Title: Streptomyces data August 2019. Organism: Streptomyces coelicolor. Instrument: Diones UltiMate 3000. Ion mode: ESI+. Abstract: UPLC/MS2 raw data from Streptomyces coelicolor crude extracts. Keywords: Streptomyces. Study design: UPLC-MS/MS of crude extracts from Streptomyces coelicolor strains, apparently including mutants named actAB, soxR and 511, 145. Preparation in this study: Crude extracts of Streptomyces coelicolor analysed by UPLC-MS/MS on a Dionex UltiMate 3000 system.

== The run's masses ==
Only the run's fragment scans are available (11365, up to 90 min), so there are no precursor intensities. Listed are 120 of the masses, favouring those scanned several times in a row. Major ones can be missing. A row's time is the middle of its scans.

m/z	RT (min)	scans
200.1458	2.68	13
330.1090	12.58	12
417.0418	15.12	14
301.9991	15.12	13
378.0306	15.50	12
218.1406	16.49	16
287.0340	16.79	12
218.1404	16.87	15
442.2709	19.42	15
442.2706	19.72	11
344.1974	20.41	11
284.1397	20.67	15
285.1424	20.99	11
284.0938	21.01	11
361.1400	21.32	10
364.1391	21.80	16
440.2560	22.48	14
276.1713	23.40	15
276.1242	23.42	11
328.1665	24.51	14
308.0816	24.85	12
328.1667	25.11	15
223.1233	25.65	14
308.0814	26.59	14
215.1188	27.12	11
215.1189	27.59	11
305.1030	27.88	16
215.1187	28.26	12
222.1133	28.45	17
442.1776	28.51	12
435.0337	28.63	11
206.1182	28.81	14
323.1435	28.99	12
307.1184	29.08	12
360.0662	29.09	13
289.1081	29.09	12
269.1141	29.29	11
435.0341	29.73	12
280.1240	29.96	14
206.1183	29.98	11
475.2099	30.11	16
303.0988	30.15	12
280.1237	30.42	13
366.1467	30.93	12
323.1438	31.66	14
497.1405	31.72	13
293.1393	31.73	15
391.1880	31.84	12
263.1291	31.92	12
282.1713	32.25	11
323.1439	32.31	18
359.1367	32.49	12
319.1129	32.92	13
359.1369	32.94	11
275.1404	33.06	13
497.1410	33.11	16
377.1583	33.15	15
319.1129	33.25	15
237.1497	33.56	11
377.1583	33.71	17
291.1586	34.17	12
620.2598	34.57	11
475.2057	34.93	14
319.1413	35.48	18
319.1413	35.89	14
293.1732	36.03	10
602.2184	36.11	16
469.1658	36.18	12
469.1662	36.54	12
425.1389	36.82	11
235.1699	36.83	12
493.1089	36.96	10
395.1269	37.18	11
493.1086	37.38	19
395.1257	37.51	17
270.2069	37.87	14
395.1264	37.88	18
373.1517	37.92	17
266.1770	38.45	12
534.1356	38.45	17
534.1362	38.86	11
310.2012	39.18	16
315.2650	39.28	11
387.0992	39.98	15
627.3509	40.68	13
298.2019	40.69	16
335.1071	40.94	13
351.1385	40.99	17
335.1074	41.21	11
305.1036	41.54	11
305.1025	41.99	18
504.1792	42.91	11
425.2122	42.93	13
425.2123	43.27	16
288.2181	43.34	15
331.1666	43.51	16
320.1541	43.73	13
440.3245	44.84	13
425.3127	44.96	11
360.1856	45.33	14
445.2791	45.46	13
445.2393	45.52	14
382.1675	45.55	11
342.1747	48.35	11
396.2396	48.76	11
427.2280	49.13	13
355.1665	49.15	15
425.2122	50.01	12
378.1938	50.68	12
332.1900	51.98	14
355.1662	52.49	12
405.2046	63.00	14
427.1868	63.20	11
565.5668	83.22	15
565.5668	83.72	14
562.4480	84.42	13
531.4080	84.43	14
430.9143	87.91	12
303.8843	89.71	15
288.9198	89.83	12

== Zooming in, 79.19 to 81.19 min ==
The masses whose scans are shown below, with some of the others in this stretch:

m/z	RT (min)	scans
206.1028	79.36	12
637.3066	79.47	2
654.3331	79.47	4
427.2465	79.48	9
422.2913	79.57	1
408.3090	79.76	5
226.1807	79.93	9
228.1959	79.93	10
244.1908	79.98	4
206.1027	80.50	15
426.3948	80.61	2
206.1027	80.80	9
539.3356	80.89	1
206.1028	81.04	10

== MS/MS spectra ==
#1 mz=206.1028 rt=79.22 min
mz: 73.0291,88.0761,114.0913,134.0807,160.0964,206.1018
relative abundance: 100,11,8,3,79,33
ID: C8H16NO5+; most likely C8H15NO5 as [M+H]+. No structure assigned. Confidence 0.89. Class: Carboxylic acids and derivatives.
Fragment ions:
  m/z 73.0291 C3H5O2+
  m/z 88.0761 C4H10NO+
  m/z 114.0913 C6H12NO+ (C2H4O4 lost)
  m/z 160.0964 C7H14NO3+ (CH2O2 lost)
  m/z 206.1018 C8H16NO5+ (precursor)
Possible structures for C8H15NO5 [M+H]+ (probability):
  O=COCCN(CCO)CCOC=O (in silico): 12%
  something else: 88%

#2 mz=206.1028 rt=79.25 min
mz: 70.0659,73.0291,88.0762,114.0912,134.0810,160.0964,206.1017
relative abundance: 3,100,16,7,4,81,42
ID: C8H16NO5+; most likely C8H15NO5 as [M+H]+. No structure assigned. Confidence 0.89. Class: Carboxylic acids and derivatives.
Fragment ions:
  m/z 73.0291 C3H5O2+
  m/z 88.0762 C4H10NO+
  m/z 114.0912 C6H12NO+ (C2H4O4 lost)
  m/z 160.0964 C7H14NO3+ (CH2O2 lost)
  m/z 206.1017 C8H16NO5+ (precursor)
Possible structures for C8H15NO5 [M+H]+ (probability):
  O=COCCN(CCO)CCOC=O (in silico): 12%
  something else: 88%

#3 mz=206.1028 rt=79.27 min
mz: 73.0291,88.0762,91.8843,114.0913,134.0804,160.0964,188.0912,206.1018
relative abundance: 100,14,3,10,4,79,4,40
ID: C8H16NO5+; most likely C8H15NO5 as [M+H]+. No structure assigned. Confidence 0.89. Class: Carboxylic acids and derivatives.
Fragment ions:
  m/z 73.0291 C3H5O2+
  m/z 88.0762 C4H10NO+
  m/z 114.0913 C6H12NO+ (C2H4O4 lost)
  m/z 134.0804 C5H12NO3+ (C3H4O2 lost)
  m/z 160.0964 C7H14NO3+ (CH2O2 lost)
  m/z 206.1018 C8H16NO5+ (precursor)
Possible structures for C8H15NO5 [M+H]+ (probability):
  O=COCCN(CCO)CCOC=O (in silico): 12%
  something else: 88%

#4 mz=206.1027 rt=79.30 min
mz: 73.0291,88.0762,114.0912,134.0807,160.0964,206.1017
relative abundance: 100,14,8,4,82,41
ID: C8H16NO5+; most likely C8H15NO5 as [M+H]+. No structure assigned. Confidence 0.89. Class: Carboxylic acids and derivatives.
Fragment ions:
  m/z 73.0291 C3H5O2+
  m/z 88.0762 C4H10NO+
  m/z 114.0912 C6H12NO+ (C2H4O4 lost)
  m/z 160.0964 C7H14NO3+ (CH2O2 lost)
  m/z 206.1017 C8H16NO5+ (precursor)
Possible structures for C8H15NO5 [M+H]+ (probability):
  O=COCCN(CCO)CCOC=O (in silico): 12%
  something else: 88%

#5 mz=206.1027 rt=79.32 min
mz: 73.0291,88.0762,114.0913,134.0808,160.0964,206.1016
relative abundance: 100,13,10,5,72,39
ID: C8H16NO5+; most likely C8H15NO5 as [M+H]+. No structure assigned. Confidence 0.89. Class: Carboxylic acids and derivatives.
Fragment ions:
  m/z 73.0291 C3H5O2+
  m/z 88.0762 C4H10NO+
  m/z 114.0913 C6H12NO+ (C2H4O4 lost)
  m/z 134.0808 C5H12NO3+ (C3H4O2 lost)
  m/z 160.0964 C7H14NO3+ (CH2O2 lost)
  m/z 206.1016 C8H16NO5+ (precursor)
Possible structures for C8H15NO5 [M+H]+ (probability):
  O=COCCN(CCO)CCOC=O (in silico): 12%
  something else: 88%

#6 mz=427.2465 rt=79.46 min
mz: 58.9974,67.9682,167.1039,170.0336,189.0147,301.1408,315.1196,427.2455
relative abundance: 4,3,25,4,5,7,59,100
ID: C24H36NaO5+; most likely C24H36O5 as [M+Na]+. No structure assigned. Confidence 0.95. Class: Benzene and substituted derivatives.
Fragment ions:
  m/z 167.1039 C8H16NaO2+
  m/z 189.0147 C8H6NaO4+
  m/z 315.1196 C16H20NaO5+
  m/z 427.2455 C24H36NaO5+ (precursor)
Possible structures for C24H36O5 [M+Na]+ (probability):
  CCCCC(CC)COC(=O)c1ccccc1C(=O)OCC(CC)CCC(C)=O (in silico): 8%
  2-O-octanoyl 1-O-octyl benzene-1,2-dicarboxylate, CCCCCCCCOC(=O)c1ccccc1C(=O)OC(=O)CCCCCCC: 5%
  something else: 87%

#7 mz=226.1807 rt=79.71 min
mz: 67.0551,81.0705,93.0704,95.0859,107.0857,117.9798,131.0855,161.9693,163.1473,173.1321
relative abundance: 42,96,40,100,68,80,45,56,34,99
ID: Ion formula C13H24NO2+; adduct and structure open. Confidence 1.00.
Fragment ions:
  m/z 67.0551 C5H7+
  m/z 81.0705 C6H9+
  m/z 93.0704 C7H9+
  m/z 95.0859 C7H11+
  m/z 107.0857 C8H11+
  m/z 131.0855 C10H11+
  m/z 163.1473 C12H19+ (CH5NO2 lost)
  m/z 173.1321 C13H17+ (2 H2O + NH3 lost)

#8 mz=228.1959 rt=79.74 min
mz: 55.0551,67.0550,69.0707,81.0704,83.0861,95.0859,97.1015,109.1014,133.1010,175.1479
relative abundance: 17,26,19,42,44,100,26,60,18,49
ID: Ion formula C13H26NO2+; adduct and structure open. Confidence 1.00. Class: Fatty Acyls.
Fragment ions:
  m/z 55.0551 C4H7+
  m/z 67.0550 C5H7+
  m/z 69.0707 C5H9+
  m/z 81.0704 C6H9+
  m/z 83.0861 C6H11+
  m/z 95.0859 C7H11+
  m/z 97.1015 C7H13+
  m/z 109.1014 C8H13+
  m/z 133.1010 C10H13+
  m/z 175.1479 C13H19+ (2 H2O + NH3 lost)

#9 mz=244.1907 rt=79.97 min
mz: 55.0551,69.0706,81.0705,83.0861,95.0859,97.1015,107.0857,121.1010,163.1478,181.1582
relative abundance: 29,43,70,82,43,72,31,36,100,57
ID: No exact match. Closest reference: Brassylic acid, O=C(O)CCCCCCCCCCCC(=O)O ([M+H]+ 245.1747), shifted by -0.9840 (+HN -O). Likely C13H25NO3, observed as [M+H]+. Probably O replaced by NH (such as acid to amide); the site is not known.
Fragment ions:
  m/z 55.0551 C4H7+
  m/z 69.0706 C5H9+
  m/z 81.0705 C6H9+
  m/z 83.0861 C6H11+
  m/z 95.0859 C7H11+
  m/z 97.1015 C7H13+
  m/z 107.0857 C8H11+
  m/z 121.1010 C9H13+
  m/z 163.1478 C12H19+
  m/z 181.1582 C12H21O+ (CH5NO2 lost)

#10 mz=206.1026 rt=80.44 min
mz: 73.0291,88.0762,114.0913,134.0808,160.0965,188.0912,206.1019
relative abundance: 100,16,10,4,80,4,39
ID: C8H16NO5+; most likely C8H15NO5 as [M+H]+. No structure assigned. Confidence 0.89. Class: Carboxylic acids and derivatives.
Fragment ions:
  m/z 73.0291 C3H5O2+
  m/z 88.0762 C4H10NO+
  m/z 114.0913 C6H12NO+ (C2H4O4 lost)
  m/z 160.0965 C7H14NO3+ (CH2O2 lost)
  m/z 188.0912 C8H14NO4+ (H2O lost)
  m/z 206.1019 C8H16NO5+ (precursor)
Possible structures for C8H15NO5 [M+H]+ (probability):
  O=COCCN(CCO)CCOC=O (in silico): 12%
  something else: 88%

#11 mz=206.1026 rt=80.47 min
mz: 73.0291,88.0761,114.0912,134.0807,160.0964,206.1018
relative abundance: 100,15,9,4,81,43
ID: C8H16NO5+; most likely C8H15NO5 as [M+H]+. No structure assigned. Confidence 0.89. Class: Carboxylic acids and derivatives.
Fragment ions:
  m/z 73.0291 C3H5O2+
  m/z 88.0761 C4H10NO+
  m/z 114.0912 C6H12NO+ (C2H4O4 lost)
  m/z 134.0807 C5H12NO3+ (C3H4O2 lost)
  m/z 160.0964 C7H14NO3+ (CH2O2 lost)
  m/z 206.1018 C8H16NO5+ (precursor)
Possible structures for C8H15NO5 [M+H]+ (probability):
  O=COCCN(CCO)CCOC=O (in silico): 12%
  something else: 88%

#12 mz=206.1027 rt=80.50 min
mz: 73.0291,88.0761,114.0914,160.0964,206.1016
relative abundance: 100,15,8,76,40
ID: C8H16NO5+; most likely C8H15NO5 as [M+H]+. No structure assigned. Confidence 0.89. Class: Carboxylic acids and derivatives.
Fragment ions:
  m/z 73.0291 C3H5O2+
  m/z 88.0761 C4H10NO+
  m/z 114.0914 C6H12NO+ (C2H4O4 lost)
  m/z 160.0964 C7H14NO3+ (CH2O2 lost)
  m/z 206.1016 C8H16NO5+ (precursor)
Possible structures for C8H15NO5 [M+H]+ (probability):
  O=COCCN(CCO)CCOC=O (in silico): 12%
  something else: 88%

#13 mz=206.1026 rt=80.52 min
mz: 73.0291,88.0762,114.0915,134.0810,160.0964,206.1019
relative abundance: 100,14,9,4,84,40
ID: C8H16NO5+; most likely C8H15NO5 as [M+H]+. No structure assigned. Confidence 0.89. Class: Carboxylic acids and derivatives.
Fragment ions:
  m/z 73.0291 C3H5O2+
  m/z 88.0762 C4H10NO+
  m/z 114.0915 C6H12NO+ (C2H4O4 lost)
  m/z 134.0810 C5H12NO3+ (C3H4O2 lost)
  m/z 160.0964 C7H14NO3+ (CH2O2 lost)
  m/z 206.1019 C8H16NO5+ (precursor)
Possible structures for C8H15NO5 [M+H]+ (probability):
  O=COCCN(CCO)CCOC=O (in silico): 12%
  something else: 88%

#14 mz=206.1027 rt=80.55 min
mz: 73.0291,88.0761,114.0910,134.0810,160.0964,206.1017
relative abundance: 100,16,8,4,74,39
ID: C8H16NO5+; most likely C8H15NO5 as [M+H]+. No structure assigned. Confidence 0.89. Class: Carboxylic acids and derivatives.
Fragment ions:
  m/z 73.0291 C3H5O2+
  m/z 88.0761 C4H10NO+
  m/z 114.0910 C6H12NO+ (C2H4O4 lost)
  m/z 160.0964 C7H14NO3+ (CH2O2 lost)
  m/z 206.1017 C8H16NO5+ (precursor)
Possible structures for C8H15NO5 [M+H]+ (probability):
  O=COCCN(CCO)CCOC=O (in silico): 12%
  something else: 88%

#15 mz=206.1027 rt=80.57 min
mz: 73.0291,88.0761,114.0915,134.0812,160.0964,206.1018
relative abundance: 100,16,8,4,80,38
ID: C8H16NO5+; most likely C8H15NO5 as [M+H]+. No structure assigned. Confidence 0.89. Class: Carboxylic acids and derivatives.
Fragment ions:
  m/z 73.0291 C3H5O2+
  m/z 88.0761 C4H10NO+
  m/z 114.0915 C6H12NO+ (C2H4O4 lost)
  m/z 134.0812 C5H12NO3+ (C3H4O2 lost)
  m/z 160.0964 C7H14NO3+ (CH2O2 lost)
  m/z 206.1018 C8H16NO5+ (precursor)
Possible structures for C8H15NO5 [M+H]+ (probability):
  O=COCCN(CCO)CCOC=O (in silico): 12%
  something else: 88%

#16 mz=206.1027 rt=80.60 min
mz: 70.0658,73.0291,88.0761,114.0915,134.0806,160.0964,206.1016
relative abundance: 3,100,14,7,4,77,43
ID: C8H16NO5+; most likely C8H15NO5 as [M+H]+. No structure assigned. Confidence 0.89. Class: Carboxylic acids and derivatives.
Fragment ions:
  m/z 73.0291 C3H5O2+
  m/z 88.0761 C4H10NO+
  m/z 114.0915 C6H12NO+ (C2H4O4 lost)
  m/z 160.0964 C7H14NO3+ (CH2O2 lost)
  m/z 206.1016 C8H16NO5+ (precursor)
Possible structures for C8H15NO5 [M+H]+ (probability):
  O=COCCN(CCO)CCOC=O (in silico): 12%
  something else: 88%

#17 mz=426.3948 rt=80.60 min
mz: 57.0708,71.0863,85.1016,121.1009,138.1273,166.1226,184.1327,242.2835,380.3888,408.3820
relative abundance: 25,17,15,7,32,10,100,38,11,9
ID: C26H52NO3+; most likely C26H51NO3 as [M+H]+. No structure assigned. Confidence 0.87. Class: Fatty Acyls.
Fragment ions:
  m/z 57.0708 C4H9+
  m/z 71.0863 C5H11+
  m/z 85.1016 C6H13+
  m/z 121.1009 C9H13+
  m/z 138.1273 C9H16N+
  m/z 166.1226 C10H16NO+
  m/z 184.1327 C10H18NO2+
  m/z 242.2835 C16H36N+
  m/z 380.3888 C25H50NO+ (CH2O2 lost)
  m/z 408.3820 C26H50NO2+ (H2O lost)
Possible structures for C26H51NO3 [M+H]+ (probability):
  CCCCCCCCCCCCCCCCNC(=O)CCCCCCCCC(=O)O (in silico): 20%
  something else: 80%

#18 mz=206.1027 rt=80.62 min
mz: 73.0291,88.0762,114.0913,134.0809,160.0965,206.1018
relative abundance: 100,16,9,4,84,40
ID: C8H16NO5+; most likely C8H15NO5 as [M+H]+. No structure assigned. Confidence 0.89. Class: Carboxylic acids and derivatives.
Fragment ions:
  m/z 73.0291 C3H5O2+
  m/z 88.0762 C4H10NO+
  m/z 114.0913 C6H12NO+ (C2H4O4 lost)
  m/z 134.0809 C5H12NO3+ (C3H4O2 lost)
  m/z 160.0965 C7H14NO3+ (CH2O2 lost)
  m/z 206.1018 C8H16NO5+ (precursor)
Possible structures for C8H15NO5 [M+H]+ (probability):
  O=COCCN(CCO)CCOC=O (in silico): 12%
  something else: 88%

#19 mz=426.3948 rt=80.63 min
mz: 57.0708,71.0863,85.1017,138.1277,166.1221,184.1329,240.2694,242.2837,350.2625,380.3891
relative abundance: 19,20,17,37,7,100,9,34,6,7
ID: Ion C26H52NO3+; neutral C26H51NO3, RDBE 2; structure open.
Fragment ions:
  m/z 57.0708 C4H9+
  m/z 71.0863 C5H11+
  m/z 85.1017 C6H13+
  m/z 138.1277 C9H16N+
  m/z 166.1221 C10H16NO+
  m/z 184.1329 C10H18NO2+
  m/z 240.2694 C16H34N+
  m/z 242.2837 C16H36N+
  m/z 380.3891 C25H50NO+ (CH2O2 lost)

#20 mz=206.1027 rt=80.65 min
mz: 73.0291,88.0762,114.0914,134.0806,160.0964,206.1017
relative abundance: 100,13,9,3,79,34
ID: C8H16NO5+; most likely C8H15NO5 as [M+H]+. No structure assigned. Confidence 0.89. Class: Carboxylic acids and derivatives.
Fragment ions:
  m/z 73.0291 C3H5O2+
  m/z 88.0762 C4H10NO+
  m/z 114.0914 C6H12NO+ (C2H4O4 lost)
  m/z 160.0964 C7H14NO3+ (CH2O2 lost)
  m/z 206.1017 C8H16NO5+ (precursor)
Possible structures for C8H15NO5 [M+H]+ (probability):
  O=COCCN(CCO)CCOC=O (in silico): 12%
  something else: 88%

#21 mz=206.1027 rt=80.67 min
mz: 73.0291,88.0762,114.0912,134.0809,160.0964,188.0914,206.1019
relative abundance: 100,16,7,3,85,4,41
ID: C8H16NO5+; most likely C8H15NO5 as [M+H]+. No structure assigned. Confidence 0.89. Class: Carboxylic acids and derivatives.
Fragment ions:
  m/z 73.0291 C3H5O2+
  m/z 88.0762 C4H10NO+
  m/z 114.0912 C6H12NO+ (C2H4O4 lost)
  m/z 160.0964 C7H14NO3+ (CH2O2 lost)
  m/z 206.1019 C8H16NO5+ (precursor)
Possible structures for C8H15NO5 [M+H]+ (probability):
  O=COCCN(CCO)CCOC=O (in silico): 12%
  something else: 88%

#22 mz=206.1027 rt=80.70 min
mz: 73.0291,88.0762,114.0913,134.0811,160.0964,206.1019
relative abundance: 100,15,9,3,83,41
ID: C8H16NO5+; most likely C8H15NO5 as [M+H]+. No structure assigned. Confidence 0.89. Class: Carboxylic acids and derivatives.
Fragment ions:
  m/z 73.0291 C3H5O2+
  m/z 88.0762 C4H10NO+
  m/z 114.0913 C6H12NO+ (C2H4O4 lost)
  m/z 160.0964 C7H14NO3+ (CH2O2 lost)
  m/z 206.1019 C8H16NO5+ (precursor)
Possible structures for C8H15NO5 [M+H]+ (probability):
  O=COCCN(CCO)CCOC=O (in silico): 12%
  something else: 88%

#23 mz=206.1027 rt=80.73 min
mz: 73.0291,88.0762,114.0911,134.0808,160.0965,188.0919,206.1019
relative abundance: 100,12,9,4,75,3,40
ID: C8H16NO5+; most likely C8H15NO5 as [M+H]+. No structure assigned. Confidence 0.89. Class: Carboxylic acids and derivatives.
Fragment ions:
  m/z 73.0291 C3H5O2+
  m/z 88.0762 C4H10NO+
  m/z 114.0911 C6H12NO+ (C2H4O4 lost)
  m/z 134.0808 C5H12NO3+ (C3H4O2 lost)
  m/z 160.0965 C7H14NO3+ (CH2O2 lost)
  m/z 206.1019 C8H16NO5+ (precursor)
Possible structures for C8H15NO5 [M+H]+ (probability):
  O=COCCN(CCO)CCOC=O (in silico): 12%
  something else: 88%

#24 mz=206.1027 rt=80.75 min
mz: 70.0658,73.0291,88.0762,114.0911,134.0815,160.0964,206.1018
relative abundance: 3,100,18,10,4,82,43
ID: C8H16NO5+; most likely C8H15NO5 as [M+H]+. No structure assigned. Confidence 0.89. Class: Carboxylic acids and derivatives.
Fragment ions:
  m/z 73.0291 C3H5O2+
  m/z 88.0762 C4H10NO+
  m/z 114.0911 C6H12NO+ (C2H4O4 lost)
  m/z 160.0964 C7H14NO3+ (CH2O2 lost)
  m/z 206.1018 C8H16NO5+ (precursor)
Possible structures for C8H15NO5 [M+H]+ (probability):
  O=COCCN(CCO)CCOC=O (in silico): 12%
  something else: 88%

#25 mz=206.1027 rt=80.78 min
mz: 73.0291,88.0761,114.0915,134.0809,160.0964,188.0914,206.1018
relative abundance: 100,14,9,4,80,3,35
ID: C8H16NO5+; most likely C8H15NO5 as [M+H]+. No structure assigned. Confidence 0.89. Class: Carboxylic acids and derivatives.
Fragment ions:
  m/z 73.0291 C3H5O2+
  m/z 88.0761 C4H10NO+
  m/z 114.0915 C6H12NO+ (C2H4O4 lost)
  m/z 160.0964 C7H14NO3+ (CH2O2 lost)
  m/z 206.1018 C8H16NO5+ (precursor)
Possible structures for C8H15NO5 [M+H]+ (probability):
  O=COCCN(CCO)CCOC=O (in silico): 12%
  something else: 88%

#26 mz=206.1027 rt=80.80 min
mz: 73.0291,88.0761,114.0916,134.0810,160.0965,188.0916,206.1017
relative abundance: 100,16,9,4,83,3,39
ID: C8H16NO5+; most likely C8H15NO5 as [M+H]+. No structure assigned. Confidence 0.89. Class: Carboxylic acids and derivatives.
Fragment ions:
  m/z 73.0291 C3H5O2+
  m/z 88.0761 C4H10NO+
  m/z 114.0916 C6H12NO+ (C2H4O4 lost)
  m/z 160.0965 C7H14NO3+ (CH2O2 lost)
  m/z 206.1017 C8H16NO5+ (precursor)
Possible structures for C8H15NO5 [M+H]+ (probability):
  O=COCCN(CCO)CCOC=O (in silico): 12%
  something else: 88%

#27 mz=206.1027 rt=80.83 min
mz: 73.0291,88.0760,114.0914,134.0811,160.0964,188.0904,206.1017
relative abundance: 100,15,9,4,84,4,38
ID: C8H16NO5+; most likely C8H15NO5 as [M+H]+. No structure assigned. Confidence 0.89. Class: Carboxylic acids and derivatives.
Fragment ions:
  m/z 73.0291 C3H5O2+
  m/z 88.0760 C4H10NO+
  m/z 114.0914 C6H12NO+ (C2H4O4 lost)
  m/z 134.0811 C5H12NO3+ (C3H4O2 lost)
  m/z 160.0964 C7H14NO3+ (CH2O2 lost)
  m/z 206.1017 C8H16NO5+ (precursor)
Possible structures for C8H15NO5 [M+H]+ (probability):
  O=COCCN(CCO)CCOC=O (in silico): 12%
  something else: 88%

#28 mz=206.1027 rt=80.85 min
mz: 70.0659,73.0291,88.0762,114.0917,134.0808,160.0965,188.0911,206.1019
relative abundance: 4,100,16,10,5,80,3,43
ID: C8H16NO5+; most likely C8H15NO5 as [M+H]+. No structure assigned. Confidence 0.89. Class: Carboxylic acids and derivatives.
Fragment ions:
  m/z 73.0291 C3H5O2+
  m/z 88.0762 C4H10NO+
  m/z 114.0917 C6H12NO+ (C2H4O4 lost)
  m/z 134.0808 C5H12NO3+ (C3H4O2 lost)
  m/z 160.0965 C7H14NO3+ (CH2O2 lost)
  m/z 206.1019 C8H16NO5+ (precursor)
Possible structures for C8H15NO5 [M+H]+ (probability):
  O=COCCN(CCO)CCOC=O (in silico): 12%
  something else: 88%

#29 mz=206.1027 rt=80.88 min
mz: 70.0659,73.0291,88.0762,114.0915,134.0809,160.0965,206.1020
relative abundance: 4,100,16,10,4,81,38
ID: C8H16NO5+; most likely C8H15NO5 as [M+H]+. No structure assigned. Confidence 0.89. Class: Carboxylic acids and derivatives.
Fragment ions:
  m/z 73.0291 C3H5O2+
  m/z 88.0762 C4H10NO+
  m/z 114.0915 C6H12NO+ (C2H4O4 lost)
  m/z 134.0809 C5H12NO3+ (C3H4O2 lost)
  m/z 160.0965 C7H14NO3+ (CH2O2 lost)
  m/z 206.1020 C8H16NO5+ (precursor)
Possible structures for C8H15NO5 [M+H]+ (probability):
  O=COCCN(CCO)CCOC=O (in silico): 12%
  something else: 88%

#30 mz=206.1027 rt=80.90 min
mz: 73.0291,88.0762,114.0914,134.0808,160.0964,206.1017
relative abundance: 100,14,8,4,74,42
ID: C8H16NO5+; most likely C8H15NO5 as [M+H]+. No structure assigned. Confidence 0.89. Class: Carboxylic acids and derivatives.
Fragment ions:
  m/z 73.0291 C3H5O2+
  m/z 88.0762 C4H10NO+
  m/z 114.0914 C6H12NO+ (C2H4O4 lost)
  m/z 160.0964 C7H14NO3+ (CH2O2 lost)
  m/z 206.1017 C8H16NO5+ (precursor)
Possible structures for C8H15NO5 [M+H]+ (probability):
  O=COCCN(CCO)CCOC=O (in silico): 12%
  something else: 88%

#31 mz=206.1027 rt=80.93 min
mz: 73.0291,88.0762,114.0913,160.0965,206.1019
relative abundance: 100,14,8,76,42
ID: C8H16NO5+; most likely C8H15NO5 as [M+H]+. No structure assigned. Confidence 0.89. Class: Carboxylic acids and derivatives.
Fragment ions:
  m/z 73.0291 C3H5O2+
  m/z 88.0762 C4H10NO+
  m/z 114.0913 C6H12NO+ (C2H4O4 lost)
  m/z 160.0965 C7H14NO3+ (CH2O2 lost)
  m/z 206.1019 C8H16NO5+ (precursor)
Possible structures for C8H15NO5 [M+H]+ (probability):
  O=COCCN(CCO)CCOC=O (in silico): 12%
  something else: 88%

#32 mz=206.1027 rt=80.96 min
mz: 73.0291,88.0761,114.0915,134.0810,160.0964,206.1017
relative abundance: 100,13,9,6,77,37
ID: C8H16NO5+; most likely C8H15NO5 as [M+H]+. No structure assigned. Confidence 0.89. Class: Carboxylic acids and derivatives.
Fragment ions:
  m/z 73.0291 C3H5O2+
  m/z 88.0761 C4H10NO+
  m/z 114.0915 C6H12NO+ (C2H4O4 lost)
  m/z 134.0810 C5H12NO3+ (C3H4O2 lost)
  m/z 160.0964 C7H14NO3+ (CH2O2 lost)
  m/z 206.1017 C8H16NO5+ (precursor)
Possible structures for C8H15NO5 [M+H]+ (probability):
  O=COCCN(CCO)CCOC=O (in silico): 12%
  something else: 88%

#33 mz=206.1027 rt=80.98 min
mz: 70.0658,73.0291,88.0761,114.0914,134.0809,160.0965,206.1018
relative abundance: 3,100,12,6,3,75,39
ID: C8H16NO5+; most likely C8H15NO5 as [M+H]+. No structure assigned. Confidence 0.89. Class: Carboxylic acids and derivatives.
Fragment ions:
  m/z 73.0291 C3H5O2+
  m/z 88.0761 C4H10NO+
  m/z 114.0914 C6H12NO+ (C2H4O4 lost)
  m/z 160.0965 C7H14NO3+ (CH2O2 lost)
  m/z 206.1018 C8H16NO5+ (precursor)
Possible structures for C8H15NO5 [M+H]+ (probability):
  O=COCCN(CCO)CCOC=O (in silico): 12%
  something else: 88%

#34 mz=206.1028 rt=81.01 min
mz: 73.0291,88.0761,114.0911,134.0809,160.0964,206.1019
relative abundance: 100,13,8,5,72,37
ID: C8H16NO5+; most likely C8H15NO5 as [M+H]+. No structure assigned. Confidence 0.89. Class: Carboxylic acids and derivatives.
Fragment ions:
  m/z 73.0291 C3H5O2+
  m/z 88.0761 C4H10NO+
  m/z 114.0911 C6H12NO+ (C2H4O4 lost)
  m/z 134.0809 C5H12NO3+ (C3H4O2 lost)
  m/z 160.0964 C7H14NO3+ (CH2O2 lost)
  m/z 206.1019 C8H16NO5+ (precursor)
Possible structures for C8H15NO5 [M+H]+ (probability):
  O=COCCN(CCO)CCOC=O (in silico): 12%
  something else: 88%

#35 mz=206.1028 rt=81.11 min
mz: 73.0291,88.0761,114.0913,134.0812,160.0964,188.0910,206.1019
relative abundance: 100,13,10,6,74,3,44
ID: C8H16NO5+; most likely C8H15NO5 as [M+H]+. No structure assigned. Confidence 0.89. Class: Carboxylic acids and derivatives.
Fragment ions:
  m/z 73.0291 C3H5O2+
  m/z 88.0761 C4H10NO+
  m/z 114.0913 C6H12NO+ (C2H4O4 lost)
  m/z 134.0812 C5H12NO3+ (C3H4O2 lost)
  m/z 160.0964 C7H14NO3+ (CH2O2 lost)
  m/z 206.1019 C8H16NO5+ (precursor)
Possible structures for C8H15NO5 [M+H]+ (probability):
  O=COCCN(CCO)CCOC=O (in silico): 12%
  something else: 88%

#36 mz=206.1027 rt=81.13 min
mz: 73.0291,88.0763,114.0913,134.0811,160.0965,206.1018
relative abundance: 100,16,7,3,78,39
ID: C8H16NO5+; most likely C8H15NO5 as [M+H]+. No structure assigned. Confidence 0.89. Class: Carboxylic acids and derivatives.
Fragment ions:
  m/z 73.0291 C3H5O2+
  m/z 88.0763 C4H10NO+
  m/z 114.0913 C6H12NO+ (C2H4O4 lost)
  m/z 160.0965 C7H14NO3+ (CH2O2 lost)
  m/z 206.1018 C8H16NO5+ (precursor)
Possible structures for C8H15NO5 [M+H]+ (probability):
  O=COCCN(CCO)CCOC=O (in silico): 12%
  something else: 88%

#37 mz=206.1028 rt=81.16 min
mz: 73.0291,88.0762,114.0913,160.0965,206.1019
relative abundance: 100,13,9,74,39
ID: C8H16NO5+; most likely C8H15NO5 as [M+H]+. No structure assigned. Confidence 0.89. Class: Carboxylic acids and derivatives.
Fragment ions:
  m/z 73.0291 C3H5O2+
  m/z 88.0762 C4H10NO+
  m/z 114.0913 C6H12NO+ (C2H4O4 lost)
  m/z 160.0965 C7H14NO3+ (CH2O2 lost)
  m/z 206.1019 C8H16NO5+ (precursor)
Possible structures for C8H15NO5 [M+H]+ (probability):
  O=COCCN(CCO)CCOC=O (in silico): 12%
  something else: 88%

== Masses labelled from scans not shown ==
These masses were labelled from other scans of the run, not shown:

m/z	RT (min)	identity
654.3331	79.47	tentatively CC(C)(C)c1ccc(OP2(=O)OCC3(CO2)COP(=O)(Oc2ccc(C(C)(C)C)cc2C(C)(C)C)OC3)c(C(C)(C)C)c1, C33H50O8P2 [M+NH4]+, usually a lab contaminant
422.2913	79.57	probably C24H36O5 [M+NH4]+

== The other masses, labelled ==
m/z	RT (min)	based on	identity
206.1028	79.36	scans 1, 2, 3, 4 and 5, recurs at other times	probably C8H15NO5 [M+H]+ (perhaps background, or a peak's tail)
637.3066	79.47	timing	probably [M+H]+ of the molecule that gives 654.3331 (C33H50O8P2), usually a lab contaminant
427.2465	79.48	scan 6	probably C24H36O5 [M+Na]+
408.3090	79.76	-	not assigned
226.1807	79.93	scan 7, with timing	probably [M+H-H2O]+ of the molecule that gives 244.1908 (C13H25NO3)
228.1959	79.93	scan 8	C13H26NO2+
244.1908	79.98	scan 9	probably C13H25NO3 [M+H]+
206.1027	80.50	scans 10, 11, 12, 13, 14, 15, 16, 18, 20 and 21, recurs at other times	probably C8H15NO5 [M+H]+ (perhaps background, or a peak's tail)
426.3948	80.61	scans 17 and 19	probably C26H51NO3 [M+H]+
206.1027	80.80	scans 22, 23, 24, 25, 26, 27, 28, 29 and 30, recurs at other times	probably C8H15NO5 [M+H]+ (perhaps background, or a peak's tail)
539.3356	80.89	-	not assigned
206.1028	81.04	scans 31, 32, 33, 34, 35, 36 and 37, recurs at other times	probably C8H15NO5 [M+H]+ (perhaps background, or a peak's tail)

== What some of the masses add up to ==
- At 79.47 min, 2 masses probably come from one molecule, tentatively CC(C)(C)c1ccc(OP2(=O)OCC3(CO2)COP(=O)(Oc2ccc(C(C)(C)C)cc2C(C)(C)C)OC3)c(C(C)(C)C)c1 (C33H50O8P2), usually a lab contaminant: 654.3331 [M+NH4]+ and 637.3066 [M+H]+.
- At 79.98 min, 2 masses probably come from one molecule, C13H25NO3: 244.1908 [M+H]+ and 226.1807 [M+H-H2O]+.